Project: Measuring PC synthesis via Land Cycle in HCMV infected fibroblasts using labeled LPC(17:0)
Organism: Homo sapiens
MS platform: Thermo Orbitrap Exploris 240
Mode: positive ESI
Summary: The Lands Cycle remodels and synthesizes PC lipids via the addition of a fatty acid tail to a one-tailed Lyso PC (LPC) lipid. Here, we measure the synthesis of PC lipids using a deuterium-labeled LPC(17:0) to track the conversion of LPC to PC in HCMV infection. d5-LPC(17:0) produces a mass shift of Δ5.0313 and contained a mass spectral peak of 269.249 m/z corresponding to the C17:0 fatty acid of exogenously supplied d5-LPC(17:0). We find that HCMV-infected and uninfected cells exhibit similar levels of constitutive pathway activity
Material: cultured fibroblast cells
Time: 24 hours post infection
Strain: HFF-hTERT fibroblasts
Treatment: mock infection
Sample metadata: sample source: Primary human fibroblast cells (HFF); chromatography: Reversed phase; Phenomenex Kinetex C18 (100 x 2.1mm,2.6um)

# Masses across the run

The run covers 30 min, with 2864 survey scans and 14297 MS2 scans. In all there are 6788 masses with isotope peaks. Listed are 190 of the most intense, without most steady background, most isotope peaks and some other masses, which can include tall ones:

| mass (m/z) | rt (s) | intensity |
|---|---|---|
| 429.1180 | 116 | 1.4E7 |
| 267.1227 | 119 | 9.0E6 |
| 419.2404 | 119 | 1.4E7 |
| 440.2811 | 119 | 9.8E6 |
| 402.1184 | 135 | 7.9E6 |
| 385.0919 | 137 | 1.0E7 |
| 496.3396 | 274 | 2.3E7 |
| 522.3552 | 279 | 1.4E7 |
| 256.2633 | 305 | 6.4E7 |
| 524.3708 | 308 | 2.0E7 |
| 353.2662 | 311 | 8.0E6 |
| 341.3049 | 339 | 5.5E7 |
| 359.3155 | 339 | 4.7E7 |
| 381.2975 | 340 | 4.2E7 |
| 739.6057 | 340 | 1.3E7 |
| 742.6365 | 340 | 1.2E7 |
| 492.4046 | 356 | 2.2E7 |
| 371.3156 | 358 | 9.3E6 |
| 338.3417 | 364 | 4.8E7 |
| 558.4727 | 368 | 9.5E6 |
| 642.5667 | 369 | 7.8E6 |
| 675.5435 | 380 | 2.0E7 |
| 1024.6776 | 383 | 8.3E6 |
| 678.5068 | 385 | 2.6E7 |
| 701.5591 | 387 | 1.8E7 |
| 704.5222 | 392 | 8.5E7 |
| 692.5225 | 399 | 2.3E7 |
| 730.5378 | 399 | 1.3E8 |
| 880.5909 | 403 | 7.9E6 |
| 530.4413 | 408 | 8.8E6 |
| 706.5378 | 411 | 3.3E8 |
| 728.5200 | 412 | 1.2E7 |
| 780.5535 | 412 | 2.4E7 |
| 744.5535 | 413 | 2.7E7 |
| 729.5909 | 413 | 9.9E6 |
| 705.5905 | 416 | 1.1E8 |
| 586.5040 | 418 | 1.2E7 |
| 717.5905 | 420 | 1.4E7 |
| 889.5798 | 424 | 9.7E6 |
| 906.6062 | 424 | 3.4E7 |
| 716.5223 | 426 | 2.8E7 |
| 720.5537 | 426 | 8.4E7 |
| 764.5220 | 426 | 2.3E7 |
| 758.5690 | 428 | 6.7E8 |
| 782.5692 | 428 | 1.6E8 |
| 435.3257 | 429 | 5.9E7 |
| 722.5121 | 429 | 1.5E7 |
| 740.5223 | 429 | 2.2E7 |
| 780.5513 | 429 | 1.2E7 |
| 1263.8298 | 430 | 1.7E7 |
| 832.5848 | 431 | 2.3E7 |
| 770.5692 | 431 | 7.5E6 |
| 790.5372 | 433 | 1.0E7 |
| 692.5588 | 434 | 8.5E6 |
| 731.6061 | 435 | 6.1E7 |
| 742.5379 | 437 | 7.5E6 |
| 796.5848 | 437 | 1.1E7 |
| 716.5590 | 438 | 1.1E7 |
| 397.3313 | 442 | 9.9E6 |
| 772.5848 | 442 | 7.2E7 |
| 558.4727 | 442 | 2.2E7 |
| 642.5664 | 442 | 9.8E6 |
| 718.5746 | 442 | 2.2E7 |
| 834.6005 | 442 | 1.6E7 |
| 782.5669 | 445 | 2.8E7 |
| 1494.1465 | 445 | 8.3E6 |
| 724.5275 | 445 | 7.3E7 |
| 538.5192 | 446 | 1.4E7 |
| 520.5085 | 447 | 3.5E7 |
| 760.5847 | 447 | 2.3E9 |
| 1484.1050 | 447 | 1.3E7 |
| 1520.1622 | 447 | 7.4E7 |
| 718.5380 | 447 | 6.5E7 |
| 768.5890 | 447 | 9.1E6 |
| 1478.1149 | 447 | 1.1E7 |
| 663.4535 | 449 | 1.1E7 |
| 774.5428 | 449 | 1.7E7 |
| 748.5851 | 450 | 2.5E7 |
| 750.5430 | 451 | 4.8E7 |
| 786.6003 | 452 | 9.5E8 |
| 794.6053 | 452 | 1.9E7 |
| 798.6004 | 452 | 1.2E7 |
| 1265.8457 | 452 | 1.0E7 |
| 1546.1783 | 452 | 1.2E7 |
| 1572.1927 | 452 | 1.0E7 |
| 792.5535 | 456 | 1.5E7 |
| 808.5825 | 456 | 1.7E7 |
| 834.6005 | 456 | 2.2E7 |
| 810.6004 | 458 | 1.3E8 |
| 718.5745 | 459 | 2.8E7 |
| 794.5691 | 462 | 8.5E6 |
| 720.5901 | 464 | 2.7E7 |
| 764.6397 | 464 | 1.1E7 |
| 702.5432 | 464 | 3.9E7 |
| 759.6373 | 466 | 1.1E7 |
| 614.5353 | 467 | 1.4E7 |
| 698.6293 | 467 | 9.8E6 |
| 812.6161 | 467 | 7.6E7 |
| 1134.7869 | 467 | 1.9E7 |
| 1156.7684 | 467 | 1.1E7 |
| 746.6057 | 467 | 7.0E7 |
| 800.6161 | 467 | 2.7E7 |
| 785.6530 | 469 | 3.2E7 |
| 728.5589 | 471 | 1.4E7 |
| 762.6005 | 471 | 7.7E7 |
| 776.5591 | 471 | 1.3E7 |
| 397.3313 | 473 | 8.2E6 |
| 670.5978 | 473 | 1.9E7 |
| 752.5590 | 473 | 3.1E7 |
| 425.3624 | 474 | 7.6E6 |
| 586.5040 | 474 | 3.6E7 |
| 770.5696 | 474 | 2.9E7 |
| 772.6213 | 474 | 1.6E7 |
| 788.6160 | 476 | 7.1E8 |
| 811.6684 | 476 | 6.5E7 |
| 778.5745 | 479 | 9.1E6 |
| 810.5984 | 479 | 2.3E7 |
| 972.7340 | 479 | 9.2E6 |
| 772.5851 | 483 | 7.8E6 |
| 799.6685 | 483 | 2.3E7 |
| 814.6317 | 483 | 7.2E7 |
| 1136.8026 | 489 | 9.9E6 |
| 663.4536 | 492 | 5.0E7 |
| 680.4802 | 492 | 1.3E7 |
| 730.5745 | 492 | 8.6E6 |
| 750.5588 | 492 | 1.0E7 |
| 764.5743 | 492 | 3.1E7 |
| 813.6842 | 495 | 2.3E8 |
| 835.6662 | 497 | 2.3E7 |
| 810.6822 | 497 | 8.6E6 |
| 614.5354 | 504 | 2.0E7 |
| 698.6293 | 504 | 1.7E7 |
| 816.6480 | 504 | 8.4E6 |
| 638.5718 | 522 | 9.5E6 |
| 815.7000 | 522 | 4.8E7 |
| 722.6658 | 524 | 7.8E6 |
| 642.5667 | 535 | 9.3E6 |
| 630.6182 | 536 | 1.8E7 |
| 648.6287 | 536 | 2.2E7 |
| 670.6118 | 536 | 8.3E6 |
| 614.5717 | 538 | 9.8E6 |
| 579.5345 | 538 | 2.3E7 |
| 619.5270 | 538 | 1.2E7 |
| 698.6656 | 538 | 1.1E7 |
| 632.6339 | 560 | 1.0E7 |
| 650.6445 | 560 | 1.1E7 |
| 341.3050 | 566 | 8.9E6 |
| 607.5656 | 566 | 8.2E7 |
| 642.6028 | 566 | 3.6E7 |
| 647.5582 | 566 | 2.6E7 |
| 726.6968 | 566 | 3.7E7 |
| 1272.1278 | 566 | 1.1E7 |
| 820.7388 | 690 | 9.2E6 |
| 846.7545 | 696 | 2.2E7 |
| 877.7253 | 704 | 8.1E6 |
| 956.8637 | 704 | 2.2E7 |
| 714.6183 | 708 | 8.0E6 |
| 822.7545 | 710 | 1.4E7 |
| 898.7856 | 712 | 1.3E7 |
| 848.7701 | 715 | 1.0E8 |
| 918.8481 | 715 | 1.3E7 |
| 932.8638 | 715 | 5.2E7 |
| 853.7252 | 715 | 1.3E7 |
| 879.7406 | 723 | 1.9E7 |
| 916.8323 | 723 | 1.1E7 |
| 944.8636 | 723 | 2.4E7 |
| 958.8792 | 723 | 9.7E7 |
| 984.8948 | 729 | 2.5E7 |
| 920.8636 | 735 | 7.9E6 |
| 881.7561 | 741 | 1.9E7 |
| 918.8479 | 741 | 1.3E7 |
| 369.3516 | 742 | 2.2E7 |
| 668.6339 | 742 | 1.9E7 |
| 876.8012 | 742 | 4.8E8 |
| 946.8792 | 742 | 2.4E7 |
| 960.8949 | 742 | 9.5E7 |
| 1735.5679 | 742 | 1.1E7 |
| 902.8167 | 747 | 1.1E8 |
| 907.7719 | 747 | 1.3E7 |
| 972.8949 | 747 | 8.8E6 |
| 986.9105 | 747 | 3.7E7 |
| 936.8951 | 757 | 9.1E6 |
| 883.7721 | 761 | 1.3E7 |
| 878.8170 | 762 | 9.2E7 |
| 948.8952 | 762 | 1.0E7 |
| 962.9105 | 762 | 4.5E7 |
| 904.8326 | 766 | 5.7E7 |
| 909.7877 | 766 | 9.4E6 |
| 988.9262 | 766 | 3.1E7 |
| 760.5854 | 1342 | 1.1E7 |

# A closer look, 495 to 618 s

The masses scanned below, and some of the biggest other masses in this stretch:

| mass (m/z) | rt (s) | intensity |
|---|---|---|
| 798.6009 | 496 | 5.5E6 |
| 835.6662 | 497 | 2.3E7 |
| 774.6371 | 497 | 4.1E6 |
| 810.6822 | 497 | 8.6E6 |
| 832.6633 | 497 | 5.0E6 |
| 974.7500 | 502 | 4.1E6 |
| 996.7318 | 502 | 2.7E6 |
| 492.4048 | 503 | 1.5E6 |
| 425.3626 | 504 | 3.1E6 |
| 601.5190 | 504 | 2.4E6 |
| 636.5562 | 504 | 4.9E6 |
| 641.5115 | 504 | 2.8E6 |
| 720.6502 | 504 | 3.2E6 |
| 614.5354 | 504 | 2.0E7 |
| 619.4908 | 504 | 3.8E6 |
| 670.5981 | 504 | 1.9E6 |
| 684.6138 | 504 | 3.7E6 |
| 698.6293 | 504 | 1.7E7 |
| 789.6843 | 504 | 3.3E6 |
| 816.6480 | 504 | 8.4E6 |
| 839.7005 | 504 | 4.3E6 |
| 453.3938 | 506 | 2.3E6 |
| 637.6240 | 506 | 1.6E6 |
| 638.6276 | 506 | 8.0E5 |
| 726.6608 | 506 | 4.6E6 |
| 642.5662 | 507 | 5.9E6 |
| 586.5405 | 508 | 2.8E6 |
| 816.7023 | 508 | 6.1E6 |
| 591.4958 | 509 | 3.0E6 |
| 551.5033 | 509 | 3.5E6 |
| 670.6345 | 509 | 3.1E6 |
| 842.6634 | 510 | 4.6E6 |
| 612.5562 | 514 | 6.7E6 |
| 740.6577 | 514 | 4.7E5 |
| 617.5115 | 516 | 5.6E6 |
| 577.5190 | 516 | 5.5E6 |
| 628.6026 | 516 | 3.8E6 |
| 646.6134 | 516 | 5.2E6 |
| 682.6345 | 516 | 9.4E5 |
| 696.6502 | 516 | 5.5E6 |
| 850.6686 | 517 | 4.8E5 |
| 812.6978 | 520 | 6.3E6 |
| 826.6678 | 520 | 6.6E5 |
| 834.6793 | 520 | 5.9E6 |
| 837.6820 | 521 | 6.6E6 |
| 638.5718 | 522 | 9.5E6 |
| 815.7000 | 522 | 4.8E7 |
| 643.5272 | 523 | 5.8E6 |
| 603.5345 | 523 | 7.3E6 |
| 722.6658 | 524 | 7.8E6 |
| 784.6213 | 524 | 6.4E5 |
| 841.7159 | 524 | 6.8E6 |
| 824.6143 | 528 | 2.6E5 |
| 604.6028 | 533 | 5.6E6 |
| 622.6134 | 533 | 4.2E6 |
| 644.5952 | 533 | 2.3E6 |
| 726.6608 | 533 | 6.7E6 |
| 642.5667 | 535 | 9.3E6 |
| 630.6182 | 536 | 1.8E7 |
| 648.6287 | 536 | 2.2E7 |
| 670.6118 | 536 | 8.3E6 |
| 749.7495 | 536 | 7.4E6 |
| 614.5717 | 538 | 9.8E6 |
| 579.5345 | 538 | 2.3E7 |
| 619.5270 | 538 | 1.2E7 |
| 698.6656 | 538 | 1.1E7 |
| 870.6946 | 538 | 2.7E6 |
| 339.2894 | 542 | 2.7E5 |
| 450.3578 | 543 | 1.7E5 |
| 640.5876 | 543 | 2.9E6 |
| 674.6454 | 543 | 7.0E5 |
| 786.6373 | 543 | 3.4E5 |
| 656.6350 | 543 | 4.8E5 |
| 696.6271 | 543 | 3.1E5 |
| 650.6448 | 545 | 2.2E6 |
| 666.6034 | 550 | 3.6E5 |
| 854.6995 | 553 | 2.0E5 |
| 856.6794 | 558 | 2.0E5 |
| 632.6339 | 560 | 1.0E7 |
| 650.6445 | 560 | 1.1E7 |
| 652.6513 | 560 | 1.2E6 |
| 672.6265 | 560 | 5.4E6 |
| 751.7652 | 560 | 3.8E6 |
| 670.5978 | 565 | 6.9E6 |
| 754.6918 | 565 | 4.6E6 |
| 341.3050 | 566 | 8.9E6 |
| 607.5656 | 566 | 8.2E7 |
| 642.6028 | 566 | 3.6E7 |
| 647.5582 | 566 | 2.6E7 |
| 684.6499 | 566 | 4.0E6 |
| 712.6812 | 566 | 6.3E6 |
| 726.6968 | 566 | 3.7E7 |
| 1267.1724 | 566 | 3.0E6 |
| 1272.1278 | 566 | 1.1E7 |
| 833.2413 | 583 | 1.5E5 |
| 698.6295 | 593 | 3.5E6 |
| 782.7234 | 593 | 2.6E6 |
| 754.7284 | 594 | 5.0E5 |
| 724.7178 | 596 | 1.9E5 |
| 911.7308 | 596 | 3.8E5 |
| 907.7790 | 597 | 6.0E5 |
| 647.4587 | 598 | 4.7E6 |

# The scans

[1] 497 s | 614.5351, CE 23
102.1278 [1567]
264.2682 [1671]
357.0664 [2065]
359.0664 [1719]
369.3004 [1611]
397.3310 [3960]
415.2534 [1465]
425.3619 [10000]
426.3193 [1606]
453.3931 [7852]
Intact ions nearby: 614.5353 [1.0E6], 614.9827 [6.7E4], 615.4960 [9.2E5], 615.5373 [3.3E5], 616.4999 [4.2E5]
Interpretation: Tentative composition C36H72NO6+.
Annotated peaks:
  453.3931: C28H53O4+
  425.3619: C26H49O4+
  397.3310: C24H45O4+
  369.3004: C22H41O4+
  264.2682: C18H34N+

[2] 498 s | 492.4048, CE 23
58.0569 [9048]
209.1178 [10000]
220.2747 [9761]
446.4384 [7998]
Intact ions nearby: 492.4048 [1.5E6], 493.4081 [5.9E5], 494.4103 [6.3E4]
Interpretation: Tentative composition C30H54NO4+. This scan alone may not settle the call. Much of the strong signal is not assigned to this ion.

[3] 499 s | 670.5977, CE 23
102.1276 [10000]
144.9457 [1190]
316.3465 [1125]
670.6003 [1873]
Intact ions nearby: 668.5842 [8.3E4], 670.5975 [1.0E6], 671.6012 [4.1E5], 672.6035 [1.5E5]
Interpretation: The ion is C40H80NO6+. Estimated probability 0.98. Class: Glycerolipids. This scan alone may not settle the call.

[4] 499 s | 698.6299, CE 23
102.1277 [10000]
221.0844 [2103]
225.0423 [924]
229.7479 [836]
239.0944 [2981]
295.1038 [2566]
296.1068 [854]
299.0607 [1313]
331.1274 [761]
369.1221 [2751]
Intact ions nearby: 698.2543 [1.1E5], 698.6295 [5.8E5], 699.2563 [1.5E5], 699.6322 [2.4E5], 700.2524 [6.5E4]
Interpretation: Tentative composition C42H84NO6+. This scan alone may not settle the call.

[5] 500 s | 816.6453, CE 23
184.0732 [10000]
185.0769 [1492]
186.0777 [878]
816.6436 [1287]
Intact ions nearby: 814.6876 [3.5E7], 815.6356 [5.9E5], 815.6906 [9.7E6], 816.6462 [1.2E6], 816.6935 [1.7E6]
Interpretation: C46H91NO8P+; most likely C46H90NO8P as [M+H]+. No structure assigned. Estimated probability 0.84. Class: Glycerophospholipids. This scan alone may not settle the call. The spectrum may be mixed.
Annotated peaks:
  816.6436: C46H91NO8P+ precursor
  184.0732: C5H15NO4P+

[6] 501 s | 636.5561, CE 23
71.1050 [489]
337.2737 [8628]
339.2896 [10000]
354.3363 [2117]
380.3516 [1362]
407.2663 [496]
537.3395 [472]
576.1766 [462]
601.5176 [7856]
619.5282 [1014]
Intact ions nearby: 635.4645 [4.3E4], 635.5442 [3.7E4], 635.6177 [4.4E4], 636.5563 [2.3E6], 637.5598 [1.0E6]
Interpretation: The ion is C39H74NO5+. Estimated probability 1.00. Class: Glycerolipids.
Annotated peaks:
  619.5282: C39H71O5+ loss of NH3
  601.5176: C39H69O4+ loss of H2O + NH3
  380.3516: C24H46NO2+
  354.3363: C22H44NO2+
  339.2896: C21H39O3+
  337.2737: C21H37O3+

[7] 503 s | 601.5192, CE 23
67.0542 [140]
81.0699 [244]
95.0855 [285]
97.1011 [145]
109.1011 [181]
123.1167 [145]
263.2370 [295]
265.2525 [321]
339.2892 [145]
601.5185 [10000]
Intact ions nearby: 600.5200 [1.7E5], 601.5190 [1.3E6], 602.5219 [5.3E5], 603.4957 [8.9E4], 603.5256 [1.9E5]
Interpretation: Elutes with scan 6, whose fragments include this mass, so it may be a piece broken off in the ion source. Going by this scan only: The ion is C39H69O4+. Estimated probability 0.96.
Annotated peaks:
  601.5185: C39H69O4+ precursor
  339.2892: C21H39O3+
  265.2525: C18H33O+
  263.2370: C18H31O+
  123.1167: C9H15+
  109.1011: C8H13+
  97.1011: C7H13+
  95.0855: C7H11+
  81.0699: C6H9+
  67.0542: C5H7+

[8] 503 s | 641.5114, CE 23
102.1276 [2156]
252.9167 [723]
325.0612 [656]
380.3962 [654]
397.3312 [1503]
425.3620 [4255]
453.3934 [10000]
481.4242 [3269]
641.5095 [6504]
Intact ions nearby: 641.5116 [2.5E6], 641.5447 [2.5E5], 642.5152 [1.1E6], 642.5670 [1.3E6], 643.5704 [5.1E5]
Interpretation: Tentative composition C39H70NaO5+.
Annotated peaks:
  641.5095: C39H70NaO5+ precursor
  481.4242: C30H57O4+
  453.3934: C28H53O4+
  425.3620: C26H49O4+
  397.3312: C24H45O4+

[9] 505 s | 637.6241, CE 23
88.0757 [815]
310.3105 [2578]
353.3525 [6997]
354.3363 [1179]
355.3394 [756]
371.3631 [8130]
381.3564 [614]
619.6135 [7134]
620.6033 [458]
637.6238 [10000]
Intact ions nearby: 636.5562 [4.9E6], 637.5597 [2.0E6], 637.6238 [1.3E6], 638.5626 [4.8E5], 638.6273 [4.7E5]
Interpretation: C40H81N2O3+; most likely C40H80N2O3 as [M+H]+. No structure assigned. Estimated probability 0.99. Class: Fatty Acyls.
Possible structures for C40H80N2O3 [M+H]+ (probability):
  45% CCCCCCCCCCCCCCCCCC(=O)NCCN(CCO)C(=O)CCCCCCCCCCCCCCCCC
  8% CCCCCCCCCCCCCCCCCC(=O)OCCN(CCN)C(=O)CCCCCCCCCCCCCCCCC (in silico)
  47% other
Annotated peaks:
  637.6238: C40H81N2O3+ precursor
  619.6135: C40H79N2O2+ loss of H2O
  371.3631: C22H47N2O2+
  354.3363: C22H44NO2+
  353.3525: C22H45N2O+
  310.3105: C20H40NO+
  88.0757: C4H10NO+

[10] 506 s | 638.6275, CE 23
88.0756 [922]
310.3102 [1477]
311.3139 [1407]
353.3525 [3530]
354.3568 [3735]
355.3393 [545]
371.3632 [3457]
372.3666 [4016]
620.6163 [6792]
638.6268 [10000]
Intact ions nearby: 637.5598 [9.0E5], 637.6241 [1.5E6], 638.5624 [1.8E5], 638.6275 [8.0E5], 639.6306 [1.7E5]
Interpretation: The ion is C40H81N2O3+. The selected precursor is its M+1 isotope peak.

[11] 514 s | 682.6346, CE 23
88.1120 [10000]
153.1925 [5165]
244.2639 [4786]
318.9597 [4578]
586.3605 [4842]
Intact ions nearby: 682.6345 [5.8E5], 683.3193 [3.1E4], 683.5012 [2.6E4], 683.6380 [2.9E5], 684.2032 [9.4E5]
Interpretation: The ion is C42H84NO5+. Estimated probability 0.91.
Annotated peaks:
  244.2639: C15H34NO+
  88.1120: C5H14N+

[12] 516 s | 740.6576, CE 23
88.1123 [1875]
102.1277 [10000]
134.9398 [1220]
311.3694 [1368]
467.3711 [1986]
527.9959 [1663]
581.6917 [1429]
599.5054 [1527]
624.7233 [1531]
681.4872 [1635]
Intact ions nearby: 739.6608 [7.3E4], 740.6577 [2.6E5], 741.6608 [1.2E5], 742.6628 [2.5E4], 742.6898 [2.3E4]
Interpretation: No confident match or formula.

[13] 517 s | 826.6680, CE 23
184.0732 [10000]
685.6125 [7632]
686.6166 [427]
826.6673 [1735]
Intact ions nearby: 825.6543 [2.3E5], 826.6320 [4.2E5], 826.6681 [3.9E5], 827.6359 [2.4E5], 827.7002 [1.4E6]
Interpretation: C48H93NO7P+; most likely C48H92NO7P as [M+H]+. No structure assigned. Estimated probability 0.77. The spectrum may be mixed.
Annotated peaks:
  826.6673: C48H93NO7P+ precursor
  685.6125: C45H81O4+
  184.0732: C5H15NO4P+

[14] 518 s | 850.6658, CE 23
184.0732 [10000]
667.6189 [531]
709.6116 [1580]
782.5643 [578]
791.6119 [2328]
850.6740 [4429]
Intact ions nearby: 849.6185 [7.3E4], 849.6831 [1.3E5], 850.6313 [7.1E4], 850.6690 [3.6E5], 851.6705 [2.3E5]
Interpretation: Level 3: PC O-42:5 | C50H92NO7P | [M+H]+. Only the total of carbons and double bonds is known.
Annotated peaks:
  850.6740: C50H93NO7P+ precursor
  667.6189: C49H79+
  184.0732: C5H15NO4P+

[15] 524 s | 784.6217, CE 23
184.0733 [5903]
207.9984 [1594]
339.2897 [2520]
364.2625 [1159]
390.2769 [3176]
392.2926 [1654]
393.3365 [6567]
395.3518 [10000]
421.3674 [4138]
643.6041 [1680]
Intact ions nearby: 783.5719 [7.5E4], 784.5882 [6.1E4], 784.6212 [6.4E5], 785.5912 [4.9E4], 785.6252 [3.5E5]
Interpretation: The ion is C45H87NO7P+. Estimated probability 1.00. Class: Glycerophospholipids.
Annotated peaks:
  643.6041: C43H79O3+
  421.3674: C27H49O3+
  395.3518: C25H47O3+
  393.3365: C25H45O3+
  392.2926: C20H43NO4P+
  390.2769: C20H41NO4P+
  364.2625: C25H34NO+
  339.2897: C21H39O3+
  184.0733: C5H15NO4P+

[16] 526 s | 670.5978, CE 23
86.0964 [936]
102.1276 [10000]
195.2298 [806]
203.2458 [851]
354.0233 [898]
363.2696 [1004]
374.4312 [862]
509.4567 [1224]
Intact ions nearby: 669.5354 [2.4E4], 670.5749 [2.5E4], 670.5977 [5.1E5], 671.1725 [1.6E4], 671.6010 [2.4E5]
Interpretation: The ion is C40H80NO6+. Estimated probability 0.97. Class: Glycerolipids. This scan alone may not settle the call.
Annotated peaks:
  509.4567: C32H61O4+

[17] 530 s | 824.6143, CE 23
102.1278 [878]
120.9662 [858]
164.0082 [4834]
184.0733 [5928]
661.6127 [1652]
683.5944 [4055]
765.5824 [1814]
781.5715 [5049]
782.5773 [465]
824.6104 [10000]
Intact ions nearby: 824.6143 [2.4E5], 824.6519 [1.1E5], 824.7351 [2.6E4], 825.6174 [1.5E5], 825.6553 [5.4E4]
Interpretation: The ion is C45H88NNaO8P+. Estimated probability 0.97. Class: Glycerophospholipids.
Annotated peaks:
  824.6104: C45H88NNaO8P+ precursor
  781.5715: C43H83NaO8P+ loss of C2H5N
  683.5944: C43H80NaO4+
  661.6127: C43H81O4+
  164.0082: C2H8NNaO4P+
  102.1278: C6H16N+

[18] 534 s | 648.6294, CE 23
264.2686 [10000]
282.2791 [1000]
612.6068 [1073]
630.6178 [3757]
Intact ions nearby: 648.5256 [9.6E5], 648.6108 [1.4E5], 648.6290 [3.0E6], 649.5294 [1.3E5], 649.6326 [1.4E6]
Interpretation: Cer 18:1;O2/24:1, C42H81NO3, [M+H]+; ceramide by its class-specific fragments.
Annotated peaks:
  630.6178: C42H80NO2+ loss of H2O
  612.6068: C42H78NO+ loss of 2 H2O
  282.2791: C18H36NO+
  264.2686: C18H34N+

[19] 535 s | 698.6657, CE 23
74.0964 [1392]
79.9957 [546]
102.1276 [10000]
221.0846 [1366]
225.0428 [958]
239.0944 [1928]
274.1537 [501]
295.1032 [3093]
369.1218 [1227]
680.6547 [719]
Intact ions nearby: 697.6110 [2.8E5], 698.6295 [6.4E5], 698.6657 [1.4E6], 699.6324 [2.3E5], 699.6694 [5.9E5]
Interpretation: The ion is C43H88NO5+. Estimated probability 0.93.
Annotated peaks:
  680.6547: C43H86NO4+ loss of H2O

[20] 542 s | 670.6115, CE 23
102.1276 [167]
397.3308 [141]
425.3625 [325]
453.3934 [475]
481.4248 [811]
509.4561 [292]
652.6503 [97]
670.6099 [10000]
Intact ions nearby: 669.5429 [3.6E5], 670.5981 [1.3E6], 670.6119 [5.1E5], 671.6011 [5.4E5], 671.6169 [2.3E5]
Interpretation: Elutes with scan 18, and the two masses fit one molecule, C42H81NO3, as [M+H]+ there and [M+Na]+ here. Lipid Cer 42:2;O2 (C42H81NO3, [M+Na]+); chains and positions are not fixed. Another ion of the same compound would help confirm this. Estimated probability 0.90.
Annotated peaks:
  670.6099: C42H81NNaO3+ precursor
  102.1276: C6H16N+

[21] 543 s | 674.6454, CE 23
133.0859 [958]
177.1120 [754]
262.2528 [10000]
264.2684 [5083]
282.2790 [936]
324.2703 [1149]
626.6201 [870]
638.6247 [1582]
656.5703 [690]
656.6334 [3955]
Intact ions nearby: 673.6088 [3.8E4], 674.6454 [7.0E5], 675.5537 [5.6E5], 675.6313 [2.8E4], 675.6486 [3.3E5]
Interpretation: ceramide; Cer 44:3;O2; C44H83NO3; [M+H]+.
Annotated peaks:
  656.6334: C44H82NO2+ loss of H2O
  638.6247: C44H80NO+ loss of 2 H2O
  282.2790: C18H36NO+
  264.2684: C18H34N+
  262.2528: C18H32N+

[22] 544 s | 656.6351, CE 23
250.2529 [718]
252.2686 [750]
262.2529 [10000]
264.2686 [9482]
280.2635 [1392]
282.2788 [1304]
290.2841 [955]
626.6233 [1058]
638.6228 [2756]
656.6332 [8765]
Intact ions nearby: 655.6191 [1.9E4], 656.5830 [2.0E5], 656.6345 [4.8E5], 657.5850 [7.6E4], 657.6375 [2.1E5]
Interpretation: Elutes with scan 21, and the two masses fit one molecule, C44H83NO3, as [M+H]+ there and [M+H-H2O]+ here. That would make the ion C44H82NO2+.
Annotated peaks:
  656.6332: C44H82NO2+ precursor
  638.6228: C44H80NO+ loss of H2O
  626.6233: C43H80NO+ loss of CH2O
  290.2841: C20H36N+
  282.2788: C18H36NO+
  280.2635: C18H34NO+
  264.2686: C18H34N+
  262.2529: C18H32N+
  252.2686: C17H34N+
  250.2529: C17H32N+

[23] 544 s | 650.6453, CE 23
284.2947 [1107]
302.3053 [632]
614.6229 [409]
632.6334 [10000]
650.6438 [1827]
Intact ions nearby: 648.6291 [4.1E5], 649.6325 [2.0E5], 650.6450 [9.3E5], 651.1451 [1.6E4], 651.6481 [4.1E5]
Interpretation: The ion is C42H84NO3+. Estimated probability 1.00. Class: Sphingolipids.
Annotated peaks:
  650.6438: C42H84NO3+ precursor
  632.6334: C42H82NO2+ loss of H2O
  614.6229: C42H80NO+ loss of 2 H2O
  302.3053: C18H40NO2+
  284.2947: C18H38NO+

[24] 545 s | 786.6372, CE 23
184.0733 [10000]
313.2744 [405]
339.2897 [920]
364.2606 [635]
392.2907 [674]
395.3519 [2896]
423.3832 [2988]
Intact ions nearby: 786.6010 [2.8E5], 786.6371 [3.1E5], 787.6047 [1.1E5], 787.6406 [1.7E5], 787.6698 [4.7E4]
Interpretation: The ion is C45H89NO7P+. Estimated probability 0.99. Class: Glycerophospholipids.
Annotated peaks:
  423.3832: C27H51O3+
  395.3519: C25H47O3+
  364.2606: C18H39NO4P+
  339.2897: C21H39O3+
  313.2744: C19H37O3+
  184.0733: C5H15NO4P+

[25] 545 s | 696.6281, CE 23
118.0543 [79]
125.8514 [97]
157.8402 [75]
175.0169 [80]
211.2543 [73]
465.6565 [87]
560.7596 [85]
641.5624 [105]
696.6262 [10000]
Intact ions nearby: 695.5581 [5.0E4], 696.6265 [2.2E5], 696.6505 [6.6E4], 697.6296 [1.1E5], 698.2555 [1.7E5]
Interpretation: Comes out with scan 21, and together they fit one molecule, C44H83NO3, as [M+H]+ there and [M+Na]+ here. The ion is then C44H83NNaO3+.

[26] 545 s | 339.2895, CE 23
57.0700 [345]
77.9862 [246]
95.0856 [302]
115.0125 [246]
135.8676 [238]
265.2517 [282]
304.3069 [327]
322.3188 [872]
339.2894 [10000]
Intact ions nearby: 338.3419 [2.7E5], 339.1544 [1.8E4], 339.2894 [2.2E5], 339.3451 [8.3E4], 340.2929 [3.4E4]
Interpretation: The ion is C21H39O3+. May be an in-source fragment.

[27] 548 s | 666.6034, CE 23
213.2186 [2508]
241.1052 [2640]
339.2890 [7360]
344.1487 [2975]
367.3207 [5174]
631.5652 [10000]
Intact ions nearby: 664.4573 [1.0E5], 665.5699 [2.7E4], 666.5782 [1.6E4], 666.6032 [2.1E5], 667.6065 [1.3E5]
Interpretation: The ion is C41H80NO5+. Estimated probability 1.00. Class: Glycerolipids.
Annotated peaks:
  631.5652: C41H75O4+ loss of H2O + NH3
  367.3207: C23H43O3+
  339.2890: C21H39O3+

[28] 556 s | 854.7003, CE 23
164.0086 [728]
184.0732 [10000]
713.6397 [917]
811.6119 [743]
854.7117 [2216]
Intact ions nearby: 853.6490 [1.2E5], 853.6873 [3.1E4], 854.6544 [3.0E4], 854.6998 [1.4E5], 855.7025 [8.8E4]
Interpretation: Lipid: PC O-42:3 (C50H96NO7P, [M+H]+). Only the total of carbons and double bonds is known.
Annotated peaks:
  184.0732: C5H15NO4P+

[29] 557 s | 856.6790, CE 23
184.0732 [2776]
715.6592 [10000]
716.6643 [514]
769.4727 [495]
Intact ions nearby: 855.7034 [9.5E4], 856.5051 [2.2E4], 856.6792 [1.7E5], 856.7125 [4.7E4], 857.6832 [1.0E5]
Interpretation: The ion is C49H95NO8P+. Estimated probability 0.99. Class: Glycerophospholipids.
Annotated peaks:
  715.6592: C47H87O4+
  184.0732: C5H15NO4P+

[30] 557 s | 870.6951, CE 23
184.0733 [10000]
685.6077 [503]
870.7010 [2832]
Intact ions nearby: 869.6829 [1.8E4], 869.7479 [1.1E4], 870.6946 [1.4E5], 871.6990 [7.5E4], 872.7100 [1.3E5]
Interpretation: [M+H]+ of PC 42:2, C50H96NO8P (rule-based lipid annotation).
Annotated peaks:
  870.7010: C50H97NO8P+ precursor
  184.0733: C5H15NO4P+

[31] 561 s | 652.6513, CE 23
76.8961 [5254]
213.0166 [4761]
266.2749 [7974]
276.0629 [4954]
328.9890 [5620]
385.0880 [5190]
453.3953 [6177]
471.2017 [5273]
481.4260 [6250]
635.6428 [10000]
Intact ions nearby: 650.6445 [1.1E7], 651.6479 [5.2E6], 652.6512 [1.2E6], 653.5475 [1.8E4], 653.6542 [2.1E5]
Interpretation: Tentative composition C42H84NO3+. The selected precursor is its M+2 isotope peak.

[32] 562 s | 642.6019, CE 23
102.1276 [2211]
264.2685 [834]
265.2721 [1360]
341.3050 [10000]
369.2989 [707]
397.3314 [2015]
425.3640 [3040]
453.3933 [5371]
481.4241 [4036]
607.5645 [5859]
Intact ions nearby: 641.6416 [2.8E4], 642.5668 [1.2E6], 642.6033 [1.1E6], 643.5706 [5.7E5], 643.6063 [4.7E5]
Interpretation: The ion is C39H80NO5+. Estimated probability 0.96. Class: Glycerolipids.
Annotated peaks:
  607.5645: C39H75O4+ loss of H2O + NH3
  341.3050: C21H41O3+
  264.2685: C18H34N+

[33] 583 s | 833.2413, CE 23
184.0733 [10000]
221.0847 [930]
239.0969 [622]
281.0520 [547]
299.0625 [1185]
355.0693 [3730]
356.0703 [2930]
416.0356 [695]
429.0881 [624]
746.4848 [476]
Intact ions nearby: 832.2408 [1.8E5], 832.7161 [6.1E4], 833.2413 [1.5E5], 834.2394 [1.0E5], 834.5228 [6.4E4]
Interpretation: Likely siloxane background ion. Estimated probability 0.95.

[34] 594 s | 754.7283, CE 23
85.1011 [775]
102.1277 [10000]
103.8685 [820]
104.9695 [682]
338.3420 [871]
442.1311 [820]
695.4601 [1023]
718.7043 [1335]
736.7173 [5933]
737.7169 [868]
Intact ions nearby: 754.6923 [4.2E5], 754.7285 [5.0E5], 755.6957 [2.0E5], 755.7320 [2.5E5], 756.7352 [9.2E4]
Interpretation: C47H96NO5+; most likely C47H95NO5 as [M+H]+. No structure assigned. Estimated probability 0.92. Class: Sphingolipids.
Annotated peaks:
  736.7173: C47H94NO4+ loss of H2O
  338.3420: C22H44NO+
  102.1277: C6H16N+
  85.1011: C6H13+

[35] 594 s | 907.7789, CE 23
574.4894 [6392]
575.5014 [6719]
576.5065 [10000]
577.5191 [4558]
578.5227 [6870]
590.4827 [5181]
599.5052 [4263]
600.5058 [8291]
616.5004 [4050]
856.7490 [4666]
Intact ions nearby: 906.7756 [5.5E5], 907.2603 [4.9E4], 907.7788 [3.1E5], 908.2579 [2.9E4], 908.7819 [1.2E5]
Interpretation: Tentative composition C55H104NO8+. The selected precursor is its M+1 isotope peak.

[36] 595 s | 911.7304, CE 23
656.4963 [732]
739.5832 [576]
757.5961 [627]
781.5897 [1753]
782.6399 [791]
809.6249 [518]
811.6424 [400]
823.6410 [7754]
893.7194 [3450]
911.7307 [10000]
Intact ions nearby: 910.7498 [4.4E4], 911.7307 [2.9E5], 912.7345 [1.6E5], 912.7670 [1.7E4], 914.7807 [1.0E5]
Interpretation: Tentative composition C55H100NaO8+.
Annotated peaks:
  911.7307: C55H100NaO8+ precursor
  893.7194: C55H98NaO7+ loss of H2O
  823.6410: C50H88NaO7+ loss of C5H12O
  811.6424: C49H88NaO7+
  809.6249: C49H86NaO7+
  782.6399: C48H87NaO6+•
  739.5832: C45H80NaO6+

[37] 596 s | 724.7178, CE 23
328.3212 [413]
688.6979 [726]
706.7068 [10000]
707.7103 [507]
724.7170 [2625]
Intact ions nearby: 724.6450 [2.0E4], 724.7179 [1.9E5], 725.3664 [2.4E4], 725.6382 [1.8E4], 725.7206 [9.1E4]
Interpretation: C46H94NO4+; most likely C46H93NO4 as [M+H]+. No structure assigned. Estimated probability 0.90. Class: Sphingolipids.
Annotated peaks:
  724.7170: C46H94NO4+ precursor
  706.7068: C46H92NO3+ loss of H2O
  688.6979: C46H90NO2+ loss of 2 H2O
  328.3212: C20H42NO2+

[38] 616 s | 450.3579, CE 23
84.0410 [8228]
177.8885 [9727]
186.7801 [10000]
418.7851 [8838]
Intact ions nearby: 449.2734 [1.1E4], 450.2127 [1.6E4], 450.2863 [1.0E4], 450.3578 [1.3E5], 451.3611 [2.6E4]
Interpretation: Tentative composition C27H48NO4+. Much of the strong signal is not assigned to this ion.

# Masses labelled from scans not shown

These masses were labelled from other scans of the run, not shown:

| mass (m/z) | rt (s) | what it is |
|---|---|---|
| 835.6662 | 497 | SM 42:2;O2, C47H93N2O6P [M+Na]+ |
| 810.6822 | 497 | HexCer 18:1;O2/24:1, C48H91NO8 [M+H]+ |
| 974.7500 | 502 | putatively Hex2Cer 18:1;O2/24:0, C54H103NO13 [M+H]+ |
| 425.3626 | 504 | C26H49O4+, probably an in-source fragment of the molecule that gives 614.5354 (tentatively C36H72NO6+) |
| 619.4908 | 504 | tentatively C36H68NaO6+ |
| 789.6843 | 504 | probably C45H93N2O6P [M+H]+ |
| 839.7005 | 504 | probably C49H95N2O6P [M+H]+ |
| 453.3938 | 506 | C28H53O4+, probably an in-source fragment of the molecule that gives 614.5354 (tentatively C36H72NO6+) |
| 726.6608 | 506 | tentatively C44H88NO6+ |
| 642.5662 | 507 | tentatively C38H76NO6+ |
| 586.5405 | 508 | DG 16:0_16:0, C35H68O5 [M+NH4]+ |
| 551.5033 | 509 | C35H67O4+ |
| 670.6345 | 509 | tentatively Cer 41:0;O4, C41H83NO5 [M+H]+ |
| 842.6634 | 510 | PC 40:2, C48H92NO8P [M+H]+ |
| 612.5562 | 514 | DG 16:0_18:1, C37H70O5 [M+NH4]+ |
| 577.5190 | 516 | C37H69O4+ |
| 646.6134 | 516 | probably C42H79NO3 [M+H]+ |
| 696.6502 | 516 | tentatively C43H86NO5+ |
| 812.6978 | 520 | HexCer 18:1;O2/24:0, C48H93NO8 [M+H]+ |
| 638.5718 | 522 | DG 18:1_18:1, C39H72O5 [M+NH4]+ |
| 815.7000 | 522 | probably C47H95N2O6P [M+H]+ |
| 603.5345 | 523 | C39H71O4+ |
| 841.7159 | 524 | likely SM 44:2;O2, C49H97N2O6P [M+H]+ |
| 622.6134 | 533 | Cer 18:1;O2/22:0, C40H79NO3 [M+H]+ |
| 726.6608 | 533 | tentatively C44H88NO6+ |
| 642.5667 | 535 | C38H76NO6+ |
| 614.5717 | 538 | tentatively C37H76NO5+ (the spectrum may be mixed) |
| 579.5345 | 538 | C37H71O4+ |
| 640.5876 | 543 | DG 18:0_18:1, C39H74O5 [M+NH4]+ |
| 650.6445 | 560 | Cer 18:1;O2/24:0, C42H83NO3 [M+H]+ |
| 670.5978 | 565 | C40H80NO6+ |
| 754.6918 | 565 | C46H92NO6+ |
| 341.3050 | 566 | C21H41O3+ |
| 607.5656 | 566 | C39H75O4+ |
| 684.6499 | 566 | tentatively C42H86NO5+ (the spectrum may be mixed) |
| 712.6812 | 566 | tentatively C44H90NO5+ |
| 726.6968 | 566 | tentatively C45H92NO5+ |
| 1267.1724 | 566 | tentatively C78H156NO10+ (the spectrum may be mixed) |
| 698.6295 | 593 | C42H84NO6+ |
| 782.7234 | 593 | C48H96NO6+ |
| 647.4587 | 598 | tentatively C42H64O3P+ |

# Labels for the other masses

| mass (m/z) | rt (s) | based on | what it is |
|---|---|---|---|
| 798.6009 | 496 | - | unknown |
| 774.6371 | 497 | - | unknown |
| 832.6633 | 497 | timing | probably [M+Na]+ of the molecule that gives 810.6822 (HexCer 18:1;O2/24:1) |
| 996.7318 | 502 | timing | probably [M+Na]+ of the molecule that gives 974.7500 (putatively Hex2Cer 18:1;O2/24:0) |
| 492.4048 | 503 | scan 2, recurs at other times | tentatively C30H54NO4+ (the spectrum may be mixed) (perhaps background, or a peak's tail) |
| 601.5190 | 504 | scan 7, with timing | C39H69O4+, probably an in-source fragment of the molecule that gives 636.5562 (C39H74NO5+) |
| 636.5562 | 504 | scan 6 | C39H74NO5+ |
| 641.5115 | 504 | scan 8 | tentatively C39H70NaO5+ |
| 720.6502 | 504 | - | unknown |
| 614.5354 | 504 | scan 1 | tentatively C36H72NO6+ |
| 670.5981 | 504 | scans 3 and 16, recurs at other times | probably C40H80NO6+ (perhaps background, or a peak's tail) |
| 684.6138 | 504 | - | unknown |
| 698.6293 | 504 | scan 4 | tentatively C42H84NO6+ |
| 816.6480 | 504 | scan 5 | probably C46H90NO8P [M+H]+ (the spectrum may be mixed) |
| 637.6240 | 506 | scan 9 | probably C40H80N2O3 [M+H]+ |
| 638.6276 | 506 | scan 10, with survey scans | probably an isotope peak of 637.6240 |
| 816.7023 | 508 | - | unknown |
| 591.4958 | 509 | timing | probably [M+Na]+ of the molecule that gives 586.5405 (DG 16:0_16:0) |
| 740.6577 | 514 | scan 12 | unknown |
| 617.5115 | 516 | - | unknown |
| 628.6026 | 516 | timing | probably [M+H-H2O]+ of the molecule that gives 646.6134 (C42H79NO3) |
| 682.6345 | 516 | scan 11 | C42H84NO5+ |
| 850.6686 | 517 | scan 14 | PC O-42:5, C50H92NO7P [M+H]+ |
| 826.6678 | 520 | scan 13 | probably C48H92NO7P [M+H]+ (the spectrum may be mixed) |
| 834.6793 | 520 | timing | probably [M+Na]+ of the molecule that gives 812.6978 (HexCer 18:1;O2/24:0) |
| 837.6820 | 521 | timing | probably [M+Na]+ of the molecule that gives 815.7000 (C47H95N2O6P) |
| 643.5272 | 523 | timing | probably [M+Na]+ of the molecule that gives 638.5718 (DG 18:1_18:1) |
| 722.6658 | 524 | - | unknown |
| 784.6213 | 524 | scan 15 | C45H87NO7P+ |
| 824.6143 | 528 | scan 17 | C45H88NNaO8P+ |
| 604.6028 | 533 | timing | probably [M+H-H2O]+ of the molecule that gives 622.6134 (Cer 18:1;O2/22:0) |
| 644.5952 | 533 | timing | probably [M+Na]+ of the molecule that gives 622.6134 (Cer 18:1;O2/22:0) |
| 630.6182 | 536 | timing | probably [M+H-H2O]+ of the molecule that gives 648.6287 (Cer 18:1;O2/24:1) |
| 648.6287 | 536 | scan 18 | Cer 18:1;O2/24:1, C42H81NO3 [M+H]+ |
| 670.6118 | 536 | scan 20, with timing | probably [M+Na]+ of the molecule that gives 648.6287 (Cer 18:1;O2/24:1) |
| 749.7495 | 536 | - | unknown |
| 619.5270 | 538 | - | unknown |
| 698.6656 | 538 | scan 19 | C43H88NO5+ |
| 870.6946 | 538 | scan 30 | PC 42:2, C50H96NO8P [M+H]+ |
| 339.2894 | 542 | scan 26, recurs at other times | probably C21H39O3+ (perhaps background, or a peak's tail) |
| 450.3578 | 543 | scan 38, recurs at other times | tentatively C27H48NO4+ (the spectrum may be mixed) (perhaps background, or a peak's tail) |
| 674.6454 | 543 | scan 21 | Cer 44:3;O2, C44H83NO3 [M+H]+ |
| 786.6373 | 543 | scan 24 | C45H89NO7P+ |
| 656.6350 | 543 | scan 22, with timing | probably [M+H-H2O]+ of the molecule that gives 674.6454 (Cer 44:3;O2) |
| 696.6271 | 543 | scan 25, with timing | probably [M+Na]+ of the molecule that gives 674.6454 (Cer 44:3;O2) |
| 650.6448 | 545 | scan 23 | C42H84NO3+ |
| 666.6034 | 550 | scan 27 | C41H80NO5+ |
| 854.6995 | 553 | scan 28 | PC O-42:3, C50H96NO7P [M+H]+ |
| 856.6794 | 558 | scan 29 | C49H95NO8P+ |
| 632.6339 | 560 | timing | probably [M+H-H2O]+ of the molecule that gives 650.6445 (Cer 18:1;O2/24:0) |
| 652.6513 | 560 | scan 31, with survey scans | probably an isotope peak of 650.6445 |
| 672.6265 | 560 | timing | probably [M+Na]+ of the molecule that gives 650.6445 (Cer 18:1;O2/24:0) |
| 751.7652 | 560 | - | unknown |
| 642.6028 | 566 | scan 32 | C39H80NO5+, which with 647.5582 and 1272.1278 fits [M+NH4]+ of C39H76O5 |
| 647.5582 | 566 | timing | probably [M+Na]+ of the molecule that gives 642.6028 (C39H76O5) |
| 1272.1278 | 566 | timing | probably [2M+Na]+ of the molecule that gives 642.6028 (C39H76O5) |
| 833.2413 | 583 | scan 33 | probably a siloxane background ion |
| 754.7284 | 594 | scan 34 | probably C47H95NO5 [M+H]+ |
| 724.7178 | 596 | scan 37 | probably C46H93NO4 [M+H]+ |
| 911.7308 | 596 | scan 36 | tentatively C55H100NaO8+ |
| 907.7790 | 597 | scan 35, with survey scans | probably an isotope peak of 906.7756 |

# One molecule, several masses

- At 497 s, 2 masses probably come from one molecule, HexCer 18:1;O2/24:1 (C48H91NO8): 810.6822 [M+H]+ and 832.6633 [M+Na]+.
- At 502 s, 2 masses probably come from one molecule, putatively Hex2Cer 18:1;O2/24:0 (C54H103NO13): 974.7500 [M+H]+ and 996.7318 [M+Na]+.
- At 508 s, 2 masses probably come from one molecule, DG 16:0_16:0 (C35H68O5): 586.5405 [M+NH4]+ and 591.4958 [M+Na]+.
- At 516 s, 2 masses probably come from one molecule, C42H79NO3: 646.6134 [M+H]+ and 628.6026 [M+H-H2O]+.
- At 520 s, 2 masses probably come from one molecule, HexCer 18:1;O2/24:0 (C48H93NO8): 812.6978 [M+H]+ and 834.6793 [M+Na]+.
- At 522 s, 2 masses probably come from one molecule, DG 18:1_18:1 (C39H72O5): 638.5718 [M+NH4]+ and 643.5272 [M+Na]+.
- At 522 s, 2 masses probably come from one molecule, C47H95N2O6P: 815.7000 [M+H]+ and 837.6820 [M+Na]+.
- At 533 s, 3 masses probably come from one molecule, Cer 18:1;O2/22:0 (C40H79NO3): 622.6134 [M+H]+, 644.5952 [M+Na]+ and 604.6028 [M+H-H2O]+.
- At 536 s, 3 masses probably come from one molecule, Cer 18:1;O2/24:1 (C42H81NO3): 648.6287 [M+H]+, 670.6118 [M+Na]+ and 630.6182 [M+H-H2O]+.
- At 543 s, 3 masses probably come from one molecule, Cer 44:3;O2 (C44H83NO3): 674.6454 [M+H]+, 696.6271 [M+Na]+ and 656.6350 [M+H-H2O]+.
- At 560 s, 3 masses probably come from one molecule, Cer 18:1;O2/24:0 (C42H83NO3): 650.6445 [M+H]+, 672.6265 [M+Na]+ and 632.6339 [M+H-H2O]+.
- At 566 s, 3 masses probably come from one molecule, C39H76O5: 642.6028 [M+NH4]+, 647.5582 [M+Na]+ and 1272.1278 [2M+Na]+.